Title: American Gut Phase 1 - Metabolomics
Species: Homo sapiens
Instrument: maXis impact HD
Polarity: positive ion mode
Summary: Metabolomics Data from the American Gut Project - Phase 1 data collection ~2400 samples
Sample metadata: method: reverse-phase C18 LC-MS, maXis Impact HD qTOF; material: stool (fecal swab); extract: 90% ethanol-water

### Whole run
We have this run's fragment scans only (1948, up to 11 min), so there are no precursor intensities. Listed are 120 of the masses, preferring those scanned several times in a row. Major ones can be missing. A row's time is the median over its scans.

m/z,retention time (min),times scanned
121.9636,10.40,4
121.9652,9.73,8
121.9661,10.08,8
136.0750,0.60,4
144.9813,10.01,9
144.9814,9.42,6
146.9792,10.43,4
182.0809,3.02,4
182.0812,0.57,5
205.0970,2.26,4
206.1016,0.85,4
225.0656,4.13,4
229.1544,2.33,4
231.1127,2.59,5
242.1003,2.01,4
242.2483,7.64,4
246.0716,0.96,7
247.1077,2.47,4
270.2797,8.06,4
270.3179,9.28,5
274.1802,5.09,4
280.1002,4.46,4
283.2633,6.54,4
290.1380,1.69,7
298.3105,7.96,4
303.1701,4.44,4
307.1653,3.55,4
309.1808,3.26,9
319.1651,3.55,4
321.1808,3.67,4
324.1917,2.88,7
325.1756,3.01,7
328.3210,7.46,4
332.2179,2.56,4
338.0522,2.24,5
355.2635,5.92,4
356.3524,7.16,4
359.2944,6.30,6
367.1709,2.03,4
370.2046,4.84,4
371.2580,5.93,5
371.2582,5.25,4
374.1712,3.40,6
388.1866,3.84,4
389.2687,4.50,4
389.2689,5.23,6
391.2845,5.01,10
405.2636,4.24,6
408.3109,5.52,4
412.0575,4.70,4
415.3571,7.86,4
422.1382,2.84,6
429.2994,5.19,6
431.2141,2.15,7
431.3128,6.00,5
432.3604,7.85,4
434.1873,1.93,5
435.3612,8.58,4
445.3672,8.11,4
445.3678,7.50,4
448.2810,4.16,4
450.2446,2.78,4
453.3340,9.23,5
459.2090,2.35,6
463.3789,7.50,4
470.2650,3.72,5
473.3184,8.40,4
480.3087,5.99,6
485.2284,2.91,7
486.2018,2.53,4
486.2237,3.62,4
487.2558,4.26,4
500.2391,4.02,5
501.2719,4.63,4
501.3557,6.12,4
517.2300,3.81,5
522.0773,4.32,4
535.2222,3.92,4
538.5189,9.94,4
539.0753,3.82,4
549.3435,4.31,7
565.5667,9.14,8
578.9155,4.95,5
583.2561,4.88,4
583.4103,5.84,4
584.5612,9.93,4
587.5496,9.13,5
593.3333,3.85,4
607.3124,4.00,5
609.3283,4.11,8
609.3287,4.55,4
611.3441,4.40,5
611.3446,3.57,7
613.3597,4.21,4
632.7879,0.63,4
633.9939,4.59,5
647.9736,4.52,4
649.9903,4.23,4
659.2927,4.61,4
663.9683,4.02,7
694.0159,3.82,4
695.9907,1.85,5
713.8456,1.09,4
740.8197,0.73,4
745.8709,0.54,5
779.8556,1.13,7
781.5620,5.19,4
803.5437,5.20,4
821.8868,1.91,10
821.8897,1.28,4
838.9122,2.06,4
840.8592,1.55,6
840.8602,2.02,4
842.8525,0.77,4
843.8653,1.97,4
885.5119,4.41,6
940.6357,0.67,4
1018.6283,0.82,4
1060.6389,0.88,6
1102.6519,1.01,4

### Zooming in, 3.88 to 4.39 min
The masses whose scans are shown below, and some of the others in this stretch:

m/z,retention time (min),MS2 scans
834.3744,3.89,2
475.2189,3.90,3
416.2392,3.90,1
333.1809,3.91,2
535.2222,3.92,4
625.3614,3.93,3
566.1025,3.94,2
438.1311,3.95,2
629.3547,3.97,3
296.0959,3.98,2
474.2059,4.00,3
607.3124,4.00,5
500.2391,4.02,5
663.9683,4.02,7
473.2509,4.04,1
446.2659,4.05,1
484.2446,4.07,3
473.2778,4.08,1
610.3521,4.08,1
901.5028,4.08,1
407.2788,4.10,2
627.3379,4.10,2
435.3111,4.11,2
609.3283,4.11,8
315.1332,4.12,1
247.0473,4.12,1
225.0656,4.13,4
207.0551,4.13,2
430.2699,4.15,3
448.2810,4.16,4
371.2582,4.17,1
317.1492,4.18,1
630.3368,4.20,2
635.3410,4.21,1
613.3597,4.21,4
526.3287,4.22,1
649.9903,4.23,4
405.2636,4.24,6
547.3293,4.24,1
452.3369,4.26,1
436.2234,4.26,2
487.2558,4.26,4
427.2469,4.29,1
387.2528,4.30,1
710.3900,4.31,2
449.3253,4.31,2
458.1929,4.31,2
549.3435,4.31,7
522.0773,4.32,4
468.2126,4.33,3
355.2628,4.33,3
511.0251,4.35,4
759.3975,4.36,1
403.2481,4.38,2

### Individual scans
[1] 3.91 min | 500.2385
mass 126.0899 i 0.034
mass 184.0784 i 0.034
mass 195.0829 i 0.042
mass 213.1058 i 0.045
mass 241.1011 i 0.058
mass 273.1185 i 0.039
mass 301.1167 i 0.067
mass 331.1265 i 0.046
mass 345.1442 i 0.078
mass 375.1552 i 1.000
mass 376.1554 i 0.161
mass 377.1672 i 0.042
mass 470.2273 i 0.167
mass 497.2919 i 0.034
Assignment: Ion formula probably C26H34N3O7+. A better scan would help confirm this. (p = 0.75).
Peak formulas, by exact mass: 241.1011: C19H13+ | 301.1167: C16H17N2O4+ | 331.1265: C17H19N2O5+ | 345.1442: C18H21N2O5+ | 375.1552: C19H23N2O6+ | 470.2273: C25H32N3O6+

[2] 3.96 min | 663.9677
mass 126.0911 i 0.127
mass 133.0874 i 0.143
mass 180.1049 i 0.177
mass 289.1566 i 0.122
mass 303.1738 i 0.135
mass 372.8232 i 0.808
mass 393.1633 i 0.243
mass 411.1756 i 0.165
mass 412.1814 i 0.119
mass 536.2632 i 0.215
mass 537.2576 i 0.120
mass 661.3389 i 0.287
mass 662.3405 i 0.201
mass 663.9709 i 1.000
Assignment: Small ions: 126.0911 C7H12NO+. No formula scored well. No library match.

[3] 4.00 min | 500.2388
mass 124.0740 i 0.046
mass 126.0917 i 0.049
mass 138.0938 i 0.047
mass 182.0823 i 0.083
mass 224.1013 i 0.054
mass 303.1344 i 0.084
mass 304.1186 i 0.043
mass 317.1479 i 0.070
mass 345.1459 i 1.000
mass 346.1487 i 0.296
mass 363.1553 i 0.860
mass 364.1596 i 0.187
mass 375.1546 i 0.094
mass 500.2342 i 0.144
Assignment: Ion formula probably C26H34N3O7+. (p = 0.78).
Peak formulas, by exact mass: 126.0917: C7H12NO+ | 303.1344: C16H19N2O4+ | 304.1186: C16H18NO5+ | 317.1479: C17H21N2O4+ | 345.1459: C23H21O3+ | 363.1553: C18H23N2O6+ | 375.1546: C19H23N2O6+ | 500.2342: C26H34N3O7+ precursor

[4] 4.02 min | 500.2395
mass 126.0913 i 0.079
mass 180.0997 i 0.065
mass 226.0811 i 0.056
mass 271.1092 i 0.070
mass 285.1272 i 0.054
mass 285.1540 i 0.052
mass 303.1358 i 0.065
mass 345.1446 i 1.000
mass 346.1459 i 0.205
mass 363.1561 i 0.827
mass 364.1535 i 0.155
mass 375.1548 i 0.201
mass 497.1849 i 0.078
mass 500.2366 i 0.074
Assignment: Ion formula probably C26H34N3O7+. (p = 0.78).
Peak formulas, by exact mass: 126.0913: C7H12NO+ | 226.0811: C9H12N3O4+ | 345.1446: C18H21N2O5+ | 363.1561: C21H21N3O3+• | 364.1535: C22H22NO4+ | 375.1548: C19H23N2O6+ | 500.2366: C26H34N3O7+ precursor

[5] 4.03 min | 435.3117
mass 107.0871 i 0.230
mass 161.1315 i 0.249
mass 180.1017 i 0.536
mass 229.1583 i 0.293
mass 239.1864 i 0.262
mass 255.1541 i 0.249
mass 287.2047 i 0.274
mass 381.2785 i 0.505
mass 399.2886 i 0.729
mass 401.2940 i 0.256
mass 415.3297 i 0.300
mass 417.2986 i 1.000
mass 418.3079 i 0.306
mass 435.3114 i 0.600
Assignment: Ion formula probably C26H43O5+. Some main peaks are unassigned, so the spectrum may be mixed.

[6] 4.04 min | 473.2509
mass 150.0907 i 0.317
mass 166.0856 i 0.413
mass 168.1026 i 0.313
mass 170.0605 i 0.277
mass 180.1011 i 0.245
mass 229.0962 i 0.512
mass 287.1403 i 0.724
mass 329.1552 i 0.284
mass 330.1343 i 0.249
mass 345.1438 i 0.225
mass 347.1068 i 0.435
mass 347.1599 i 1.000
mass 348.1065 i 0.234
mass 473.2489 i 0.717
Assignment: No formula scored well. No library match.

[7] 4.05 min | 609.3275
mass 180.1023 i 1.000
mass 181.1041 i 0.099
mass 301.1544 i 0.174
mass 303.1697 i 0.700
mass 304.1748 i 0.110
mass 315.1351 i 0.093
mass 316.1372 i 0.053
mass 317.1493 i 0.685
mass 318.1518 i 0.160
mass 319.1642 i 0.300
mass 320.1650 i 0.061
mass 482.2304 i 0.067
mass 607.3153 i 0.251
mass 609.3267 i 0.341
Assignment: Ion C33H45N4O7+, likely [M+H]+ of C33H44N4O7; structure open. (p = 0.79). Likely class: Tetrapyrroles and derivatives.
Peak formulas, by exact mass: 180.1023: C10H14NO2+ | 301.1544: C17H21N2O3+ | 303.1697: C17H23N2O3+ | 316.1372: C14H22NO7+ | 317.1493: C17H21N2O4+ | 319.1642: C17H23N2O4+ | 482.2304: C31H32NO4+ | 609.3267: C33H45N4O7+ precursor

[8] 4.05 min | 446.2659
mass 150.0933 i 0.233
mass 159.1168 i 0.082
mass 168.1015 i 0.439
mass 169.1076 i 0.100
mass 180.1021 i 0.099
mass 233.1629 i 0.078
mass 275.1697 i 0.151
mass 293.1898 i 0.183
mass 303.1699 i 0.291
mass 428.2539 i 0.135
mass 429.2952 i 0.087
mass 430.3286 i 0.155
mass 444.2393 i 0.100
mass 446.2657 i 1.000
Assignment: Mass differences fit H2O to 428.2539. Small ions: 159.1168 C12H15+. No formula scored well. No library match.

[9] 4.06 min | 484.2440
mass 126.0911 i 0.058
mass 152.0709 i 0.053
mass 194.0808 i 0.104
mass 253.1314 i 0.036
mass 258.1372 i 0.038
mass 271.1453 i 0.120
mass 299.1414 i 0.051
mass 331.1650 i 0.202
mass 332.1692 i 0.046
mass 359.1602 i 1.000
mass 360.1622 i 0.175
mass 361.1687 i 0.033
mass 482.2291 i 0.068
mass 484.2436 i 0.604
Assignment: Ion formula C26H34N3O6+; adduct and structure open. (p = 0.98). Likely class: Tetrapyrroles and derivatives.
Peak formulas, by exact mass: 126.0911: C7H12NO+ | 152.0709: C8H10NO2+ | 194.0808: C10H12NO3+ | 331.1650: C18H23N2O4+ | 359.1602: C19H23N2O5+ | 484.2436: C26H34N3O6+ precursor

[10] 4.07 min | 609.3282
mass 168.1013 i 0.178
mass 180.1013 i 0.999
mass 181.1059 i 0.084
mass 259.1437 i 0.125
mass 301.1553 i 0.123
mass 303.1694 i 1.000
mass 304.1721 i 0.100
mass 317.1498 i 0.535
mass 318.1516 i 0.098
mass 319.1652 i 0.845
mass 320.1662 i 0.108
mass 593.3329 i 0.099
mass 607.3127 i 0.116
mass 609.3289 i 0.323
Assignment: Ion C33H45N4O7+, likely [M+H]+ of C33H44N4O7; structure open. A better scan would help confirm this. (p = 0.75).
Peak formulas, by exact mass: 168.1013: C9H14NO2+ | 180.1013: C10H14NO2+ | 259.1437: C15H19N2O2+ | 301.1553: C20H19N3+• | 303.1694: C17H23N2O3+ | 317.1498: C17H21N2O4+ | 319.1652: C17H23N2O4+ | 609.3289: C33H45N4O7+ precursor

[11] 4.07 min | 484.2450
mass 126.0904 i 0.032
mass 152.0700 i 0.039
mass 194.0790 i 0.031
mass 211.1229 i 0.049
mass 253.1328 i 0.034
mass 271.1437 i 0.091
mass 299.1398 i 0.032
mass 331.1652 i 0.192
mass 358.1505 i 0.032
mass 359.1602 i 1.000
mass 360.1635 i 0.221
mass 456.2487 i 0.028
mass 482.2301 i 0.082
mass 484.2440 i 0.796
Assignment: Ion formula C26H34N3O6+; adduct and structure open. (p = 0.96). Likely class: Tetrapyrroles and derivatives. A better scan would help confirm this.
Peak formulas, by exact mass: 211.1229: C14H15N2+ | 271.1437: C16H19N2O2+ | 331.1652: C18H23N2O4+ | 359.1602: C19H23N2O5+ | 484.2440: C26H34N3O6+ precursor

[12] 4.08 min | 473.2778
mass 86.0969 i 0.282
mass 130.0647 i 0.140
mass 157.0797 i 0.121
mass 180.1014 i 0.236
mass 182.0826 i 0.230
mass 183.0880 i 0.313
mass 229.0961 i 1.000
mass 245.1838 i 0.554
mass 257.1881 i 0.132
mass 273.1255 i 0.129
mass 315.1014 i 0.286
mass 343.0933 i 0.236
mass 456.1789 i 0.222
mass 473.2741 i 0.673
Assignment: Small ions: 130.0647 C9H8N+, 86.0969 C5H12N+. No formula scored well. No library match.

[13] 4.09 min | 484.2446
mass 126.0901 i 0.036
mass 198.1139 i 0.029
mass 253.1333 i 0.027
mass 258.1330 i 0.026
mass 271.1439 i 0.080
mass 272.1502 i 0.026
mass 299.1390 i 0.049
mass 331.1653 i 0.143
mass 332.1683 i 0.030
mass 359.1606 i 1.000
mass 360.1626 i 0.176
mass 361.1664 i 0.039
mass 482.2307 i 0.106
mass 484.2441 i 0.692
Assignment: Ion formula C26H34N3O6+; adduct and structure open. (p = 0.95). Likely class: Tetrapyrroles and derivatives. A better scan would help confirm this.
Peak formulas, by exact mass: 271.1439: C16H19N2O2+ | 299.1390: C17H19N2O3+ | 331.1653: C18H23N2O4+ | 359.1606: C19H23N2O5+ | 484.2441: C26H34N3O6+ precursor

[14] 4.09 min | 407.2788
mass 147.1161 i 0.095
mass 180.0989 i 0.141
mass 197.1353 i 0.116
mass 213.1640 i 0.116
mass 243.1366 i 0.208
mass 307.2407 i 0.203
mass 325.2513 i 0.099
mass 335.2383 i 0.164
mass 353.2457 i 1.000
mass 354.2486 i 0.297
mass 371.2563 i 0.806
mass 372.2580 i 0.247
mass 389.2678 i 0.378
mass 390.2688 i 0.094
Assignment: Tentatively 3-alpha-7-beta-12-keto, CC(CCC(=O)O)C1CCC2C3C(O)CC4CC(O)CCC4(C)C3CC(=O)C12C (C24H38O5, [M+H]+). (p = 0.56). Likely class: Steroids and steroid derivatives.
Structure candidates for C24H38O5 [M+H]+, most likely first: 3-alpha-7-beta-12-keto, CC(CCC(=O)O)C1CCC2C3C(O)CC4CC(O)CCC4(C)C3CC(=O)C12C: 56% | 3alpha,12beta-Dihydroxy-11-oxo-5beta-cholan-24-oic Acid, CC(CCC(=O)O)C1CCC2C3CCC4CC(O)CCC4(C)C3C(=O)C(O)C12C: 5% | CC(CCC(=O)O)C1CC(=O)C2C3CCC4CC(O)CCC4(C)C3CC(O)C12C: 4% | none of these: 35%
Peak formulas, by exact mass: 147.1161: C11H15+ | 213.1640: C16H21+ | 307.2407: C23H31+ | 325.2513: C23H33O+ | 353.2457: C24H33O2+ | 371.2563: C24H35O3+ | 389.2678: C24H37O4+

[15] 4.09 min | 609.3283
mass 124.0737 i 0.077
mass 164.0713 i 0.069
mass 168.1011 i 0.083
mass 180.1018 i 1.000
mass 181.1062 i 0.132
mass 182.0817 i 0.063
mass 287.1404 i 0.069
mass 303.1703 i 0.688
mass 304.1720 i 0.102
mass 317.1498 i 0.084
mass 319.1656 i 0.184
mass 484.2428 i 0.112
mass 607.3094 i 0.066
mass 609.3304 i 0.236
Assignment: Ion C33H45N4O7+, likely [M+H]+ of C33H44N4O7; structure open. (p = 0.83). Likely class: Tetrapyrroles and derivatives.
Peak formulas, by exact mass: 168.1011: C9H14NO2+ | 180.1018: C10H14NO2+ | 303.1703: C17H23N2O3+ | 317.1498: C17H21N2O4+ | 319.1656: C17H23N2O4+ | 484.2428: C26H34N3O6+ | 609.3304: C33H45N4O7+ precursor

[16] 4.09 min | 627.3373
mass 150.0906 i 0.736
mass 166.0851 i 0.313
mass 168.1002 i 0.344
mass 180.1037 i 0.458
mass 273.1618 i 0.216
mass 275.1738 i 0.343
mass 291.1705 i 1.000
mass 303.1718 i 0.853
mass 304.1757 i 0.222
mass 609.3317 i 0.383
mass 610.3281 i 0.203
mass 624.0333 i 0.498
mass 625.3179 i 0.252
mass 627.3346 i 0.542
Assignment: Ion formula probably C33H47N4O8+. This ion alone may not settle the call. (p = 0.51).
Peak formulas, by exact mass: 150.0906: C9H12NO+ | 166.0851: C9H12NO2+ | 168.1002: C7H12N4O+• | 273.1618: C21H21+ | 275.1738: C16H23N2O2+ | 291.1705: C16H23N2O3+ | 303.1718: C20H21N3+• | 627.3346: C33H47N4O8+ precursor

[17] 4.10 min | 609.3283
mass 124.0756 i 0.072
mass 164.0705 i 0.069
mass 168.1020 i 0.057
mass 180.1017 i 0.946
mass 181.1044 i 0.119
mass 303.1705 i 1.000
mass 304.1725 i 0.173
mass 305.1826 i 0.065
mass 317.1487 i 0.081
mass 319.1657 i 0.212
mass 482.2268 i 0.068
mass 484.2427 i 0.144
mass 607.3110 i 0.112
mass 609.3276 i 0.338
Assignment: Ion C33H45N4O7+, likely [M+H]+ of C33H44N4O7; structure open. (p = 0.83). Likely class: Tetrapyrroles and derivatives.
Peak formulas, by exact mass: 124.0756: C7H10NO+ | 164.0705: C9H10NO2+ | 168.1020: C9H14NO2+ | 180.1017: C10H14NO2+ | 303.1705: C17H23N2O3+ | 317.1487: C17H21N2O4+ | 319.1657: C17H23N2O4+ | 482.2268: C26H32N3O6+ | 484.2427: C26H34N3O6+ | 609.3276: C33H45N4O7+ precursor

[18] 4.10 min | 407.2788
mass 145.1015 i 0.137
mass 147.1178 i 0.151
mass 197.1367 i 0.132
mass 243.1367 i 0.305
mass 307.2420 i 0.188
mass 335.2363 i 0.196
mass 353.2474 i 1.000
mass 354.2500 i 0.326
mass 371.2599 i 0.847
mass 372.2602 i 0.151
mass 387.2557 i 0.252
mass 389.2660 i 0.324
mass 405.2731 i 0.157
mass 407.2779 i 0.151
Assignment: Ion formula C24H39O5+; adduct and structure open. A better scan would help confirm this.

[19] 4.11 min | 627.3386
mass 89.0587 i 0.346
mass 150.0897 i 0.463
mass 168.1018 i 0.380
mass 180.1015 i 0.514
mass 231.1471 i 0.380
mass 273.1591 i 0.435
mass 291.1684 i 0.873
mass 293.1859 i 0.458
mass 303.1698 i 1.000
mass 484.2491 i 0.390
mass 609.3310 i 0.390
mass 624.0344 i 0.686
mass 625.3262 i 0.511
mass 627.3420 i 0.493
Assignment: Ion formula probably C33H47N4O8+. This ion alone may not settle the call. (p = 0.73).
Peak formulas, by exact mass: 150.0897: C7H10N4+• | 168.1018: C9H14NO2+ | 180.1015: C10H14NO2+ | 273.1591: C16H21N2O2+ | 291.1684: C16H23N2O3+ | 293.1859: C16H25N2O3+ | 303.1698: C17H23N2O3+ | 484.2491: C31H34NO4+ | 627.3420: C33H47N4O8+ precursor

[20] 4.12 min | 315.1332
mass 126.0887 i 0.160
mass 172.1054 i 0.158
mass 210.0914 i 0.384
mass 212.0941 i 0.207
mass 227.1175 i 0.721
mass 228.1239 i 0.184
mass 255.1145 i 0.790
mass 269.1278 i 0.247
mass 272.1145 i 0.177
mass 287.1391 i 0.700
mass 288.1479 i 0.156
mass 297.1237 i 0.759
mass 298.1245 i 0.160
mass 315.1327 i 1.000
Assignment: Ion C17H19N2O4+, likely [M+H]+ of C17H18N2O4; structure open. (p = 0.91).
Structure candidates for C17H18N2O4 [M+H]+, most likely first: C=CC1=C(C)C(=O)NC1=Cc1[nH]c(C=O)c(CCC(=O)O)c1C: 18% | C=CC1=C(C)C(=Cc2[nH]c(C=O)c(CCC(=O)O)c2C)NC1=O: 9% | none of these: 73%
Peak formulas, by exact mass: 210.0914: C14H12NO+ | 212.0941: C13H12N2O+• | 227.1175: C14H15N2O+ | 269.1278: C16H17N2O2+ | 272.1145: C15H16N2O3+• | 287.1391: C16H19N2O3+ | 297.1237: C17H17N2O3+ | 315.1327: C17H19N2O4+ precursor

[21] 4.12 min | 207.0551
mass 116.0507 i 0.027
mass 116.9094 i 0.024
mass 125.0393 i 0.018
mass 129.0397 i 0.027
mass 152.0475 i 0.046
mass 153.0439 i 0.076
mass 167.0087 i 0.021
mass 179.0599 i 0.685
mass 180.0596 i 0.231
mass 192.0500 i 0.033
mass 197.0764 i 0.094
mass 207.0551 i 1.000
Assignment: Ion formula C13H7N2O+; adduct and structure open. A better scan would help confirm this. (p = 0.98).
Peak formulas, by exact mass: 179.0599: C12H7N2+ | 207.0551: C13H7N2O+ precursor

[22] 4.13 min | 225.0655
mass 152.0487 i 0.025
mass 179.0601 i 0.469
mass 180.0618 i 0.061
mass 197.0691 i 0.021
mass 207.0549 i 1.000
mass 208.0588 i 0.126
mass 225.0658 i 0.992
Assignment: Likely phenazine-1-carboxylic acid, O=C(O)c1cccc2nc3ccccc3nc12 (C13H8N2O2, [M+H]+). (p = 0.89). Likely class: Diazanaphthalenes.
Structure candidates for C13H8N2O2 [M+H]+, most likely first: phenazine-1-carboxylic acid, O=C(O)c1cccc2nc3ccccc3nc12: 89% | none of these: 11%
Peak formulas, by exact mass: 179.0601: C12H7N2+ | 207.0549: C13H7N2O+ | 225.0658: C13H9N2O2+ precursor

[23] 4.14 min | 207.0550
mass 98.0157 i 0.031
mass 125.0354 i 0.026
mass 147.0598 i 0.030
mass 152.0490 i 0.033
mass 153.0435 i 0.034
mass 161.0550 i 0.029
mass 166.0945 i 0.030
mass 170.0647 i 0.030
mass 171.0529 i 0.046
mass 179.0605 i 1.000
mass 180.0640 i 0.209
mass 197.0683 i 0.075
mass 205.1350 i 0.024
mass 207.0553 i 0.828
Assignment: Appears at about the same time as scan 22, and the two masses fit one molecule, C13H8N2O2, as [M+H]+ there and [M+H-H2O]+ here. So this ion is probably C13H7N2O+.
Peak formulas, by exact mass: 179.0605: C12H7N2+ | 207.0553: C13H7N2O+ precursor

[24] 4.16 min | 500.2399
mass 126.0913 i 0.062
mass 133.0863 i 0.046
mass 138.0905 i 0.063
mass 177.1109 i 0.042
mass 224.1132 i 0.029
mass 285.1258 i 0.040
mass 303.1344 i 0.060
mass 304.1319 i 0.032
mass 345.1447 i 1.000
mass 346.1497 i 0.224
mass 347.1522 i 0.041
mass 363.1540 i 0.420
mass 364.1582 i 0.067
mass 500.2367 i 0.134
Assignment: Ion formula probably C26H34N3O7+. (p = 0.78).
Peak formulas, by exact mass: 126.0913: C7H12NO+ | 138.0905: C8H12NO+ | 303.1344: C16H19N2O4+ | 345.1447: C18H21N2O5+ | 363.1540: C18H23N2O6+ | 500.2367: C26H34N3O7+ precursor

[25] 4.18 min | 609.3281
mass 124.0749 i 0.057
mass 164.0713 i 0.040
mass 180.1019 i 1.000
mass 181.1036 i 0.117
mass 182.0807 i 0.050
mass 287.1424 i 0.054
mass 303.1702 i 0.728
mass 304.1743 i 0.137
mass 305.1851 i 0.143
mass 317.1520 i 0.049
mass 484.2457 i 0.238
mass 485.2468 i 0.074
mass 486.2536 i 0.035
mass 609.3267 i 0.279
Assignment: Ion C33H45N4O7+, likely [M+H]+ of C33H44N4O7; structure open. (p = 0.85). Likely class: Tetrapyrroles and derivatives.
Peak formulas, by exact mass: 124.0749: C7H10NO+ | 180.1019: C10H14NO2+ | 182.0807: C9H12NO3+ | 287.1424: C21H19O+ | 303.1702: C17H23N2O3+ | 305.1851: C17H25N2O3+ | 317.1520: C22H21O2+ | 484.2457: C31H34NO4+ | 609.3267: C33H45N4O7+ precursor

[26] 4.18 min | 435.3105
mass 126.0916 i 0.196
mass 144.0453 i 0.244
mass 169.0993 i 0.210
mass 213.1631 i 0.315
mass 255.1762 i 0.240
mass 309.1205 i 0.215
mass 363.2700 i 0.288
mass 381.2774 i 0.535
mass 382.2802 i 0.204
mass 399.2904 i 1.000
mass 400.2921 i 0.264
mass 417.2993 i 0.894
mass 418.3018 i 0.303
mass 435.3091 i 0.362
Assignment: Ion formula C26H43O5+; adduct and structure open.

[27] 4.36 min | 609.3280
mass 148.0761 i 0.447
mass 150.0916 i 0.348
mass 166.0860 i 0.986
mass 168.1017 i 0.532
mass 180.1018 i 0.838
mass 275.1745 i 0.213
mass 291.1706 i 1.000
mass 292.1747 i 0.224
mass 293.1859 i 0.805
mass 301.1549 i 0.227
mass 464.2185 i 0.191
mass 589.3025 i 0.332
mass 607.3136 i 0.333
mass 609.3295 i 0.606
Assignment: Ion C33H45N4O7+, likely [M+H]+ of C33H44N4O7; structure open. (p = 0.82).
Peak formulas, by exact mass: 148.0761: C9H10NO+ | 150.0916: C9H12NO+ | 166.0860: C9H12NO2+ | 168.1017: C9H14NO2+ | 180.1018: C10H14NO2+ | 275.1745: C16H23N2O2+ | 291.1706: C16H23N2O3+ | 293.1859: C16H25N2O3+ | 301.1549: C17H21N2O3+ | 609.3295: C33H45N4O7+ precursor

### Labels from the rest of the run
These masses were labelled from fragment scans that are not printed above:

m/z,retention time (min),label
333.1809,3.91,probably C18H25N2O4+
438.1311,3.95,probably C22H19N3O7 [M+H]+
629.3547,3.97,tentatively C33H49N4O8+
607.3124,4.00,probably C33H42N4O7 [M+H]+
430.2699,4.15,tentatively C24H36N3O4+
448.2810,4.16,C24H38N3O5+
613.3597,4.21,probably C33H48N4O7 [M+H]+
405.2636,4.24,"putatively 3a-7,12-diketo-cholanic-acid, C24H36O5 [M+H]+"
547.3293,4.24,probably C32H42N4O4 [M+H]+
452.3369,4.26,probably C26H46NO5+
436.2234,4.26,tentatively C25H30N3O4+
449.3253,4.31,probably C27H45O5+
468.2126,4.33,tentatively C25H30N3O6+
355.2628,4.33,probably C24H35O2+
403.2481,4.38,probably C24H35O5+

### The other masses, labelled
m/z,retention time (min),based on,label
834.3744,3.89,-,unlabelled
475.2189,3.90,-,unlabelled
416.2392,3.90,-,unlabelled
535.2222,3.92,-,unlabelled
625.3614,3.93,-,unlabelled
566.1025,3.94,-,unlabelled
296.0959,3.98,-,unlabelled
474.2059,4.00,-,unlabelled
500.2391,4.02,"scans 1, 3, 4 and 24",tentatively C26H34N3O7+
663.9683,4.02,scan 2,unlabelled
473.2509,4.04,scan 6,unlabelled
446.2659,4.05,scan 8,unlabelled
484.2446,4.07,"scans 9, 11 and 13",C26H34N3O6+
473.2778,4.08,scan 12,unlabelled
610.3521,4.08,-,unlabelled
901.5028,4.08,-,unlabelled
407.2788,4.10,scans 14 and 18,"tentatively 3-alpha-7-beta-12-keto, C24H38O5 [M+H]+"
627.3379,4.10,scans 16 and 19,tentatively C33H47N4O8+
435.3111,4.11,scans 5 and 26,tentatively C26H43O5+ (the spectrum may be mixed)
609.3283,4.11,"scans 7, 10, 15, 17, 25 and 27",probably C33H44N4O7 [M+H]+
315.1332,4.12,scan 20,probably C17H18N2O4 [M+H]+
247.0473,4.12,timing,probably [M+Na]+ of the molecule that gives 225.0656 (likely phenazine-1-carboxylic acid)
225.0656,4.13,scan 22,"likely phenazine-1-carboxylic acid, C13H8N2O2 [M+H]+"
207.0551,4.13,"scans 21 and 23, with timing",probably [M+H-H2O]+ of the molecule that gives 225.0656 (likely phenazine-1-carboxylic acid)
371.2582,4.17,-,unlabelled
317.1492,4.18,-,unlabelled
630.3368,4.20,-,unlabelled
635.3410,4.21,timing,probably [M+Na]+ of the molecule that gives 613.3597 (C33H48N4O7)
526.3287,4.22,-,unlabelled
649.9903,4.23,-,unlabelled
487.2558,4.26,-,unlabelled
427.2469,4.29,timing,"probably [M+Na]+ of the molecule that gives 405.2636 (putatively 3a-7,12-diketo-cholanic-acid)"
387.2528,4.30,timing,"probably [M+H-H2O]+ of the molecule that gives 405.2636 (putatively 3a-7,12-diketo-cholanic-acid)"
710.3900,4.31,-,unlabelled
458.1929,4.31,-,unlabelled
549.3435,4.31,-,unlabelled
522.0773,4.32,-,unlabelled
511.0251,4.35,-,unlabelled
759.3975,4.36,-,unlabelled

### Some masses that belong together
- At 4.13 min, 3 masses probably come from one molecule, likely phenazine-1-carboxylic acid (C13H8N2O2): 225.0656 [M+H]+, 247.0473 [M+Na]+ and 207.0551 [M+H-H2O]+.
- At 4.21 min, 2 masses probably come from one molecule, C33H48N4O7: 613.3597 [M+H]+ and 635.3410 [M+Na]+.
- At 4.24 min, 3 masses probably come from one molecule, putatively 3a-7,12-diketo-cholanic-acid (C24H36O5): 405.2636 [M+H]+, 427.2469 [M+Na]+ and 387.2528 [M+H-H2O]+.